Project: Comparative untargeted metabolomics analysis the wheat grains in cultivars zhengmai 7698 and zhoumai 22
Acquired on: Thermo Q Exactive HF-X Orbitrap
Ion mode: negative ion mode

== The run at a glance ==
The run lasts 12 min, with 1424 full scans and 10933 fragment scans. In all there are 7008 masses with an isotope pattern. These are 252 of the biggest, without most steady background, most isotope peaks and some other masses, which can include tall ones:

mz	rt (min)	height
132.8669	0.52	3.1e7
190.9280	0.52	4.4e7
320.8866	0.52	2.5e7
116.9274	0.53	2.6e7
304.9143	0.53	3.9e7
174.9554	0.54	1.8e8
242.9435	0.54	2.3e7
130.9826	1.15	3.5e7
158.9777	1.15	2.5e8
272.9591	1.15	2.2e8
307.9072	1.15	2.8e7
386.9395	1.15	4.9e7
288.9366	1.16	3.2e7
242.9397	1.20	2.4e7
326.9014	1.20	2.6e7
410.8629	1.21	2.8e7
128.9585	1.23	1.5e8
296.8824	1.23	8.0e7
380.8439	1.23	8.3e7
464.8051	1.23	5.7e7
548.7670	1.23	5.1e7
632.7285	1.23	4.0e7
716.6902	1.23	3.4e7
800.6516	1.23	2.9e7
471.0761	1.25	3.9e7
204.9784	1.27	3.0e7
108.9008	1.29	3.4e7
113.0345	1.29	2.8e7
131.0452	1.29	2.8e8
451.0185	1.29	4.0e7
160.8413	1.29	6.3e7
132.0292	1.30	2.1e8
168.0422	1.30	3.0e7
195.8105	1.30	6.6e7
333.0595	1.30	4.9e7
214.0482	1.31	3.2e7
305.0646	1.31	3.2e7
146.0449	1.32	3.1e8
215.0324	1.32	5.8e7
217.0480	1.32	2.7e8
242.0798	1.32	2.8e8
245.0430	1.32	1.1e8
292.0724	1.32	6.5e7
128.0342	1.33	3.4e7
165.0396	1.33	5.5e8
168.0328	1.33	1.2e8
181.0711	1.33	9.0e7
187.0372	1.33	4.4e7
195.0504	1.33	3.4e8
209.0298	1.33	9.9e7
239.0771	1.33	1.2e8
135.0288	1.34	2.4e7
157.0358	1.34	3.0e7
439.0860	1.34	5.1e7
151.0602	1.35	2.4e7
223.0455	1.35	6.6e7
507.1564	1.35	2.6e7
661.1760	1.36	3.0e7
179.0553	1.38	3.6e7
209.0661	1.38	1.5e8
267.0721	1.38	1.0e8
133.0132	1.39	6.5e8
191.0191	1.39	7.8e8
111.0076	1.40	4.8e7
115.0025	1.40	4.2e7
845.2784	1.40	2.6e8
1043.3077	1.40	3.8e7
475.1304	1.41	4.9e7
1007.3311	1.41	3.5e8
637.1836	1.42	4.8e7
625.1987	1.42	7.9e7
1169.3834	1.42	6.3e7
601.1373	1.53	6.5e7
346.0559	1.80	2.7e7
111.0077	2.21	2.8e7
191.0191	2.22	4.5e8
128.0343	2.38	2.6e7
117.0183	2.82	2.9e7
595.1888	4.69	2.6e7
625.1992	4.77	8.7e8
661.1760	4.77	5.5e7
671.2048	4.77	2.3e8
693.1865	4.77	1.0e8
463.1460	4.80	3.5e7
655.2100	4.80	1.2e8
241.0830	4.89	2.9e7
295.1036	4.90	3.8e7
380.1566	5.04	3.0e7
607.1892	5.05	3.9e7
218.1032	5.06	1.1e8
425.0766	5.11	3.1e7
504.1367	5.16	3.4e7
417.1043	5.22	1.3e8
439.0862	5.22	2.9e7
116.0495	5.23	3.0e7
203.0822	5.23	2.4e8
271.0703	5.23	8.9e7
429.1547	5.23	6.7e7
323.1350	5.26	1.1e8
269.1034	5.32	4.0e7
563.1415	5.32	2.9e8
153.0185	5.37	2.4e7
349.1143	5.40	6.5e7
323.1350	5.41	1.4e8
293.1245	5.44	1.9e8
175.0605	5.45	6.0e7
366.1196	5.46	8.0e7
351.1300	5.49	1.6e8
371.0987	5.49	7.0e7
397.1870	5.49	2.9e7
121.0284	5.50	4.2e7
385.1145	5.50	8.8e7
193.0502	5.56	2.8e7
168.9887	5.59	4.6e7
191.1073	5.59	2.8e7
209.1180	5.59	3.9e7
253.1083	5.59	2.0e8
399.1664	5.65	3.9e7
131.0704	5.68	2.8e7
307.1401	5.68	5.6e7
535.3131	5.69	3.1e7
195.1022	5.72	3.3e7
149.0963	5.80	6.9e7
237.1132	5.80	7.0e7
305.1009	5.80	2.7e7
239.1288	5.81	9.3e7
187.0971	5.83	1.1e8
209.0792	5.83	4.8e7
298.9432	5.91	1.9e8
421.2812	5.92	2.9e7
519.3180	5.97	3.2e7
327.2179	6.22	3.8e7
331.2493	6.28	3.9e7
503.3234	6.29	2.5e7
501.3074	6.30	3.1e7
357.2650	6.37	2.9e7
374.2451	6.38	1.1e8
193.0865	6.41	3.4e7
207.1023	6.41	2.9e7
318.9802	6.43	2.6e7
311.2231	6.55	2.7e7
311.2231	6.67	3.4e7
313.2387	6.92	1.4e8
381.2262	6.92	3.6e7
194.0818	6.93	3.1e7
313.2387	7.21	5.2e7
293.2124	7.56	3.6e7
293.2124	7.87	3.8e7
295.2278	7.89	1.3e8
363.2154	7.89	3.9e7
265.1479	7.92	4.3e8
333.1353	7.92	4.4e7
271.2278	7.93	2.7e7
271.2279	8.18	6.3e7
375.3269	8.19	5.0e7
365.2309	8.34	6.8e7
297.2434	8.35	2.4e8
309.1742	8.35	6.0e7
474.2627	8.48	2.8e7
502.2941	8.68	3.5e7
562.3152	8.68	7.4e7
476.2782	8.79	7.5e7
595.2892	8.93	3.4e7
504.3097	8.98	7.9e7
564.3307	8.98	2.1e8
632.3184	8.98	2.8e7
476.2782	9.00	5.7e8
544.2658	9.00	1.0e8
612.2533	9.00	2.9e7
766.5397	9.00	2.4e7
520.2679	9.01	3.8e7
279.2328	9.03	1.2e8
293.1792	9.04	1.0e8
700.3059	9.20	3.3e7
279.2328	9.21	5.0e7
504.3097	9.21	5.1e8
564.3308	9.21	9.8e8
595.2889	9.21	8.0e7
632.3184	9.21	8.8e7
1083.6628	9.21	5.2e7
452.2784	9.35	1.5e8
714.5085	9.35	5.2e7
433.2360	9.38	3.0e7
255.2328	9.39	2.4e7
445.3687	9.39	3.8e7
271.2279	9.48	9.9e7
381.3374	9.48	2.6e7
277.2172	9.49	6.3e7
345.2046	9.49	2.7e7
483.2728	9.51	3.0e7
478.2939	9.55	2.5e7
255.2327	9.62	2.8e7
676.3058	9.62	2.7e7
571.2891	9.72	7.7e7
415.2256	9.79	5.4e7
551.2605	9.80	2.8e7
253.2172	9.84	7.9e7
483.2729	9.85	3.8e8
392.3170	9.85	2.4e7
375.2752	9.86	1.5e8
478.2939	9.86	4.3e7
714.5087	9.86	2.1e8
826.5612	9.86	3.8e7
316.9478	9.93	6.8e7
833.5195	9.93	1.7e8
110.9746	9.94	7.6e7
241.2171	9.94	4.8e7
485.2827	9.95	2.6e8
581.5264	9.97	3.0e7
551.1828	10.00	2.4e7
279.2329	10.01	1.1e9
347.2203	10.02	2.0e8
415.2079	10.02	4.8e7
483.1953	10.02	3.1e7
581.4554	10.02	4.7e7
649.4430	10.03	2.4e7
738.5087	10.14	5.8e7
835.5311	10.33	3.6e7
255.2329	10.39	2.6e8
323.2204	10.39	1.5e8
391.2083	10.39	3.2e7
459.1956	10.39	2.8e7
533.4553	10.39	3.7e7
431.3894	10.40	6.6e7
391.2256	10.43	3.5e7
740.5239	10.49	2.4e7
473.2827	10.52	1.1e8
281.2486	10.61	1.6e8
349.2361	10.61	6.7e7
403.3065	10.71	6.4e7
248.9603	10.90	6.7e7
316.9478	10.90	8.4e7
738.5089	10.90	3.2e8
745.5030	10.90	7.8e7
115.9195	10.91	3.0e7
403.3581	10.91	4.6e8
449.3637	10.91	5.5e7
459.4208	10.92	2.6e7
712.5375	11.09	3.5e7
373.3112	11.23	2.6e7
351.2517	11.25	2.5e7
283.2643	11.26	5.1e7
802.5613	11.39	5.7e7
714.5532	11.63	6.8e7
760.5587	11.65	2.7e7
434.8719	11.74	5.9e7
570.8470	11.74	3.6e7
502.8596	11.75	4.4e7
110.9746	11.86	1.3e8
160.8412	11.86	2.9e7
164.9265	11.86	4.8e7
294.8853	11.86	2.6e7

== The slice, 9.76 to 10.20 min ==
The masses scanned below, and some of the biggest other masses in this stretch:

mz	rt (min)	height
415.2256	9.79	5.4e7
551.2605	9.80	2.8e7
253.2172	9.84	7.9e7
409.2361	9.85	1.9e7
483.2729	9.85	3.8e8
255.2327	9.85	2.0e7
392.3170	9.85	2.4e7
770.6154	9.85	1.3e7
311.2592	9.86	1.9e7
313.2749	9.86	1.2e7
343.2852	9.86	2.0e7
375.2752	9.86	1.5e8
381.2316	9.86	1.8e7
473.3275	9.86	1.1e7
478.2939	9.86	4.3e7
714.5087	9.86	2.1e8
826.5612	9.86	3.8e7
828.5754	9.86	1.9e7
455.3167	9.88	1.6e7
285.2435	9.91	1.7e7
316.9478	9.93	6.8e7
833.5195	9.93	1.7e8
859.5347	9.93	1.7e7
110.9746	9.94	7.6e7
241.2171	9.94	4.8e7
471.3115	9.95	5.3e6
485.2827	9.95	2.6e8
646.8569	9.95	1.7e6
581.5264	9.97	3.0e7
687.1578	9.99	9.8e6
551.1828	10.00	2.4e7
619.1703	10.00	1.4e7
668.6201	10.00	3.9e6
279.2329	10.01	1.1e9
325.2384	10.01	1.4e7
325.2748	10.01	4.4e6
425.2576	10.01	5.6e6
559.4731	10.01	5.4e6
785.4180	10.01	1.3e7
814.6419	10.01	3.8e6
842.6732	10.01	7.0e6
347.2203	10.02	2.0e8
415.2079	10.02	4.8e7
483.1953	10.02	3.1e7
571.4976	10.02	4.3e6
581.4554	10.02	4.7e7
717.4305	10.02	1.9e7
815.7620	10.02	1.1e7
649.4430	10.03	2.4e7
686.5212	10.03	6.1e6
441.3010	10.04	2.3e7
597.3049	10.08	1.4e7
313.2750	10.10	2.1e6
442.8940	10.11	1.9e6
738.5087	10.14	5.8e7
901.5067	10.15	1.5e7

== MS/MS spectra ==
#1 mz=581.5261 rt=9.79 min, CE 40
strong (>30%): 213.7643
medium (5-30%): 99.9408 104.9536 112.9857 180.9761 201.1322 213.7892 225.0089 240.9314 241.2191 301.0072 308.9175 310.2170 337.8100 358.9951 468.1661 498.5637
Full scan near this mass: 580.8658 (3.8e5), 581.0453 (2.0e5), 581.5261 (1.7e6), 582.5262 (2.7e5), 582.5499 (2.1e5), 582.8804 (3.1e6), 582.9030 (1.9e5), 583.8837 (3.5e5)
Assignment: Reads as inorganic or metal-containing ion. A better scan would help confirm this. Estimated probability 0.78.

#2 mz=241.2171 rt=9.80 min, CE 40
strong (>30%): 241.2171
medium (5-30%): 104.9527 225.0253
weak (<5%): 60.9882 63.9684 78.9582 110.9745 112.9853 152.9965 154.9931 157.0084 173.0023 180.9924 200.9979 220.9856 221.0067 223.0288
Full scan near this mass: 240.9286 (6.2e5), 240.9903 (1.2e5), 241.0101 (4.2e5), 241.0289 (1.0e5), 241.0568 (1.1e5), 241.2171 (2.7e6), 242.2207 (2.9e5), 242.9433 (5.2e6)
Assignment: Ion formula C15H29O2-; adduct and structure open. A better scan would help confirm this.

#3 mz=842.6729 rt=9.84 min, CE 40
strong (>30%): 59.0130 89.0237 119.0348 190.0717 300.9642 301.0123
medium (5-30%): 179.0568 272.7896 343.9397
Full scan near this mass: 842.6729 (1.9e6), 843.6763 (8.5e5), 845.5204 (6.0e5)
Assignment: Ion C48H92NO10-, likely [M-H]- of C48H93NO10; structure open. Estimated probability 0.75.
Peak assignments: 190.0717 C7H12NO5- | 179.0568 C9H9NO3-• | 119.0348 C4H7O4- | 89.0237 C3H5O3- | 59.0130 C2H3O2-

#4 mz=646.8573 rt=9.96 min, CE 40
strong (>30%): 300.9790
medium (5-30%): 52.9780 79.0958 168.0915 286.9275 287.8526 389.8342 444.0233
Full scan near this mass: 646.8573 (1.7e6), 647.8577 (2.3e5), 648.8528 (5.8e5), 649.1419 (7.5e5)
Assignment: Reads as inorganic or metal-containing ion. Estimated probability 0.65.

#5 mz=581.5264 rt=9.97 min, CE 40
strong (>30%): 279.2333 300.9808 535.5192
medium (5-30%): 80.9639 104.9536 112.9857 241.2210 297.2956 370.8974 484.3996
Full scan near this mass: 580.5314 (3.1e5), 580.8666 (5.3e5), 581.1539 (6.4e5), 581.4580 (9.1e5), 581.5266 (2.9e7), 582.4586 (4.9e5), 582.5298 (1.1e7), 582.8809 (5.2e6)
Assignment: Tentative composition C35H69N2O4-. Another ion of the same compound would help confirm this.

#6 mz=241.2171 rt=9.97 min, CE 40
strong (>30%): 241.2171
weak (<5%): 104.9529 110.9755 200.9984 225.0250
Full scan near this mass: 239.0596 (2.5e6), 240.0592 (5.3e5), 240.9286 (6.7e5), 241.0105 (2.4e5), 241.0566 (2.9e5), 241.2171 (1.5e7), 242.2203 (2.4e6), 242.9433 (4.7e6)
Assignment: Tentative composition C15H29O2-.

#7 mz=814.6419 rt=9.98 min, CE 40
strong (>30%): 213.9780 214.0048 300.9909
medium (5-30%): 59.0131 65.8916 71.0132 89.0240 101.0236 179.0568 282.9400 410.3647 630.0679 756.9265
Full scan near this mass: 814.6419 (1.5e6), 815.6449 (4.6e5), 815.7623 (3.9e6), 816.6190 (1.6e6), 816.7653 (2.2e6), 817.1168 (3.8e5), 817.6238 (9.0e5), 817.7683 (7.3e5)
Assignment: Tentative composition C46H88NO10-. A better scan would help confirm this. Some main peaks are unassigned, so the spectrum may be mixed.

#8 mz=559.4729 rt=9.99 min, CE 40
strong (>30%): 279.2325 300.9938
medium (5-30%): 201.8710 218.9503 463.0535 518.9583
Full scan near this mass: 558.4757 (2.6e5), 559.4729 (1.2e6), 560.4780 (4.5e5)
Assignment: Tentative composition C36H63O4-. Estimated probability 0.73.
Peak assignments: 279.2325 C18H31O2-

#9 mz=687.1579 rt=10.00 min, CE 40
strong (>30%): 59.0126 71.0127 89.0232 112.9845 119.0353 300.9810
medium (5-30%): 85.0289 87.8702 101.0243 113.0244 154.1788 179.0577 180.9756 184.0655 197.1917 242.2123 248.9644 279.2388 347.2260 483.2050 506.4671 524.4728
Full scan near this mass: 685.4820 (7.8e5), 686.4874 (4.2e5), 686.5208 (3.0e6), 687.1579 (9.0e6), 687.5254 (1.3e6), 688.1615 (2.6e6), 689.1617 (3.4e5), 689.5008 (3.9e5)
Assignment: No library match. Formula: undetermined.

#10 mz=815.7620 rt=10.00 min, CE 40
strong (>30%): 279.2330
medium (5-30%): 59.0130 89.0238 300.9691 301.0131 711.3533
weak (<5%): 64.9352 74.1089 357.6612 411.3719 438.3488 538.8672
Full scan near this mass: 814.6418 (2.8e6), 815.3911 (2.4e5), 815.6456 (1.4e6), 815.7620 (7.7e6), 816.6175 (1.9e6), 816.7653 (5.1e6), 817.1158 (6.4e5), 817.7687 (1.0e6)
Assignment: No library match. Formula: undetermined.

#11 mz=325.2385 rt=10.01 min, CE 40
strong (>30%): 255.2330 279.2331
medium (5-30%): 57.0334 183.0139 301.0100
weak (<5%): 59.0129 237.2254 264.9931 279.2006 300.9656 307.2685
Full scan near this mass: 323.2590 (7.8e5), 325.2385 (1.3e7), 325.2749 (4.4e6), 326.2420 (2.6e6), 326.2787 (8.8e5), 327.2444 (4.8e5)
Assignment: Tentative composition C19H33O4-.

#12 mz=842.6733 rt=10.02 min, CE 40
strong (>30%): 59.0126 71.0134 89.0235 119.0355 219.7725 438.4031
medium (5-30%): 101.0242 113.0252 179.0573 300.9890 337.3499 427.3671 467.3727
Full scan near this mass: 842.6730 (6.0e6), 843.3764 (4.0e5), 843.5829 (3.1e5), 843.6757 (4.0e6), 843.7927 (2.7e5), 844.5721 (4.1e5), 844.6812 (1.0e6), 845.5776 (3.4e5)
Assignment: Ion C48H92NO10-, likely [M-H]- of C48H93NO10; structure open. Estimated probability 0.76.
Peak assignments: 467.3727 C28H51O5- | 179.0573 C9H9NO3-• | 101.0242 C4H5O3- | 89.0235 C3H5O3- | 71.0134 C3H3O2- | 59.0126 C2H3O2-

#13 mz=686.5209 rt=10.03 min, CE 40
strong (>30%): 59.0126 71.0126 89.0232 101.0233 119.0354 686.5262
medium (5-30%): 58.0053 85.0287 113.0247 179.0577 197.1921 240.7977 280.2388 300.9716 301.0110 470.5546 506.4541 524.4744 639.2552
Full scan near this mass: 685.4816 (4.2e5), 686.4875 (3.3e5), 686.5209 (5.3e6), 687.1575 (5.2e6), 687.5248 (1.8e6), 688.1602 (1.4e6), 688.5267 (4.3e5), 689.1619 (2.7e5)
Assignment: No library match. Formula: undetermined. The spectrum may be mixed.

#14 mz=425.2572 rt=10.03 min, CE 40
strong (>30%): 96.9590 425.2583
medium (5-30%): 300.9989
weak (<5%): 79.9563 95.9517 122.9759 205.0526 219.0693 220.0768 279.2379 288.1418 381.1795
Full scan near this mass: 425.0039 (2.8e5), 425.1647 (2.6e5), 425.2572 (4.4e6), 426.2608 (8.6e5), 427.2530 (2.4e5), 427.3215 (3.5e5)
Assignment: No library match. Candidate ion formulas, none certain: C20H41O7S- 0.42.

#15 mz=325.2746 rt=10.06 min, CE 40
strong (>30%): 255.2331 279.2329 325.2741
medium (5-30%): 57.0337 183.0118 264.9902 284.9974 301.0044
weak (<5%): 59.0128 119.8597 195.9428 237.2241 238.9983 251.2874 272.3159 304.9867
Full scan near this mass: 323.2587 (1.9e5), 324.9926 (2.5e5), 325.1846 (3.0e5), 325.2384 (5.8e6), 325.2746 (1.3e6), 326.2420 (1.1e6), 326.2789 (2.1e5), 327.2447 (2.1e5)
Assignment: Ion formula C20H37O3-; adduct and structure open. The spectrum may be mixed.

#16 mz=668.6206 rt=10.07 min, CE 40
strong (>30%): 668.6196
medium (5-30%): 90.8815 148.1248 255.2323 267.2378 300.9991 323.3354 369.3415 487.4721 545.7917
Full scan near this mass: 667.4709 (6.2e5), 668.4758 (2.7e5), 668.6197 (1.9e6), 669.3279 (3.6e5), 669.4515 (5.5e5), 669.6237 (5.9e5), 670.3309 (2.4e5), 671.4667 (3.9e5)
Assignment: Tentative composition C41H82NO5-.

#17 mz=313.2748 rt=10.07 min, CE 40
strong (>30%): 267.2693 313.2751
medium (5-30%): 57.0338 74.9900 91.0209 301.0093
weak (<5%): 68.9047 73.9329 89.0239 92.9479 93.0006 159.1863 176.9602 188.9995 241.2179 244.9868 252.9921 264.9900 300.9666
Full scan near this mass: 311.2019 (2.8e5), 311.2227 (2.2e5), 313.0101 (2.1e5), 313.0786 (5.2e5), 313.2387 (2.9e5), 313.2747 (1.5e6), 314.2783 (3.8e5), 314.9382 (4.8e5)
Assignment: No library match. Formula: undetermined.

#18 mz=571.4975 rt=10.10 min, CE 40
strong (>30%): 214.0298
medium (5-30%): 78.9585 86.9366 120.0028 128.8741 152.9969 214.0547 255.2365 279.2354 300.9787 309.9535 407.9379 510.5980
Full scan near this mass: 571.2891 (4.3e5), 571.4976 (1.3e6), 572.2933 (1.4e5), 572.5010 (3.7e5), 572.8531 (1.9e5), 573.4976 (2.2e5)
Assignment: Tentative composition C34H68ClN2O2-. Another ion of the same compound would help confirm this.

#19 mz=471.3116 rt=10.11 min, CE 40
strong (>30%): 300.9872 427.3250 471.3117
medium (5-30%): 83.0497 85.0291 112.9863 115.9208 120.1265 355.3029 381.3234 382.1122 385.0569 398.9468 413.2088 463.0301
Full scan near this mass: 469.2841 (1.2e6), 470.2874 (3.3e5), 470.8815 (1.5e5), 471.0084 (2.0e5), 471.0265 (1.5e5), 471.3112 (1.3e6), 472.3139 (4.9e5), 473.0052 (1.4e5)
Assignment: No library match. Formula: undetermined.

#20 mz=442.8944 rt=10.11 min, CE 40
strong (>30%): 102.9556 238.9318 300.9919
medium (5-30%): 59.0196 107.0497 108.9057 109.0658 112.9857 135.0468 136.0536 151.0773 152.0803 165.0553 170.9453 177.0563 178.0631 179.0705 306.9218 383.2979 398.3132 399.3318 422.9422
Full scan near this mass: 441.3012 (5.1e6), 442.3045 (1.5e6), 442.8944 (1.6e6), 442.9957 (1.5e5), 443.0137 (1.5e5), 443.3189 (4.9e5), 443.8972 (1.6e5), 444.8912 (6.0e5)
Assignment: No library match. Formula: undetermined. The spectrum may be mixed.

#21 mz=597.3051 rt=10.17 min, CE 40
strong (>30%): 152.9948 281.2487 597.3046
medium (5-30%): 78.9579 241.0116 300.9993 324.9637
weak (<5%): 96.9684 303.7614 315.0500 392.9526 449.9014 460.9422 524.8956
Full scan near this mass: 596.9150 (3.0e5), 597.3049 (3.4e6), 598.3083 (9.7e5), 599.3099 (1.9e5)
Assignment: Level 3: LPI 18:1 | C27H51O12P | [M-H]-.
Peak assignments: 597.3046 C27H50O12P- (precursor) | 152.9948 C3H6O5P- | 96.9684 H2O4P- | 78.9579 O3P-

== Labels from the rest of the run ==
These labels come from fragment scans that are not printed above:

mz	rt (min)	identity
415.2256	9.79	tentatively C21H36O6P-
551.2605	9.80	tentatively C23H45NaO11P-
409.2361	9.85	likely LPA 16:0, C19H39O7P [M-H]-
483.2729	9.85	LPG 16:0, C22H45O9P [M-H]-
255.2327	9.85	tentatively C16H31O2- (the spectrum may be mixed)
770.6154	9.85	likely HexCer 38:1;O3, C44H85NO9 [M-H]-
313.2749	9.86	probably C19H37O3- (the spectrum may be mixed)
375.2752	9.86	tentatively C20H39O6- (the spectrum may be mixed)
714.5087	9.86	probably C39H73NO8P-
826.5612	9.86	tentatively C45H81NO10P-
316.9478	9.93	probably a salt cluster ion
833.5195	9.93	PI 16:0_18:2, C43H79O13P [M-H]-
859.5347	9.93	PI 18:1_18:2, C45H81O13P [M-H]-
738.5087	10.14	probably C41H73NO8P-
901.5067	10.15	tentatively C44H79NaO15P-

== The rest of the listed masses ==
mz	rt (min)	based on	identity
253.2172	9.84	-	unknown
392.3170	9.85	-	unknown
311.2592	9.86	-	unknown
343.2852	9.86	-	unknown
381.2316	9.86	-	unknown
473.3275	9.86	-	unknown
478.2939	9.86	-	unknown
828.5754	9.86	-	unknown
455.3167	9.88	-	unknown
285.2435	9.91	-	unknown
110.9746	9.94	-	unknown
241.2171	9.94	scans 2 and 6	probably C15H29O2-
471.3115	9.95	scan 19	unknown
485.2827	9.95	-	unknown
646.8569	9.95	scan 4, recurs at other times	probably an inorganic or metal-containing ion (perhaps background, or a peak's tail)
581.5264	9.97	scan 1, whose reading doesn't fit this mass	unknown
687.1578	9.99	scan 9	unknown
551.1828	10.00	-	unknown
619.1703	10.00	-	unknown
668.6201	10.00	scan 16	tentatively C41H82NO5-
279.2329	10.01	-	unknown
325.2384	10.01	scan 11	tentatively C19H33O4-, which with 347.2203 and 559.4731 fits [M+HCOO]- of C18H32O2
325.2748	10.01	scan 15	probably C20H37O3- (the spectrum may be mixed)
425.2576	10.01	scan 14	unknown
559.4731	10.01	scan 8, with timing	probably [2M-H]- of the molecule that gives 325.2384 (tentatively C18H32O2)
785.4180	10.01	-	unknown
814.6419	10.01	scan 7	tentatively C46H88NO10- (the spectrum may be mixed)
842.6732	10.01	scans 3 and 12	probably C48H93NO10 [M-H]-
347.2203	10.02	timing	probably [M-H+HCOONa]- of the molecule that gives 325.2384 (tentatively C18H32O2)
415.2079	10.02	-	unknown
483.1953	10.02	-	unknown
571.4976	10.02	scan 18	tentatively C34H68ClN2O2-
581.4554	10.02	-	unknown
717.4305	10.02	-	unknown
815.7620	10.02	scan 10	unknown
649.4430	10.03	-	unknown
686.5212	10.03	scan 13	unknown
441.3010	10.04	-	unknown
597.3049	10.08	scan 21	LPI 18:1, C27H51O12P [M-H]-
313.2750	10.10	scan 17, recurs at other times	unknown (perhaps background, or a peak's tail)
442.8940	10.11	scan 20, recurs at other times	unknown (perhaps background, or a peak's tail)

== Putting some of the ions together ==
- At 10.01 min, 3 masses probably come from one molecule, C18H32O2: 325.2384 [M+HCOO]-, 347.2203 [M-H+HCOONa]- and 559.4731 [2M-H]-.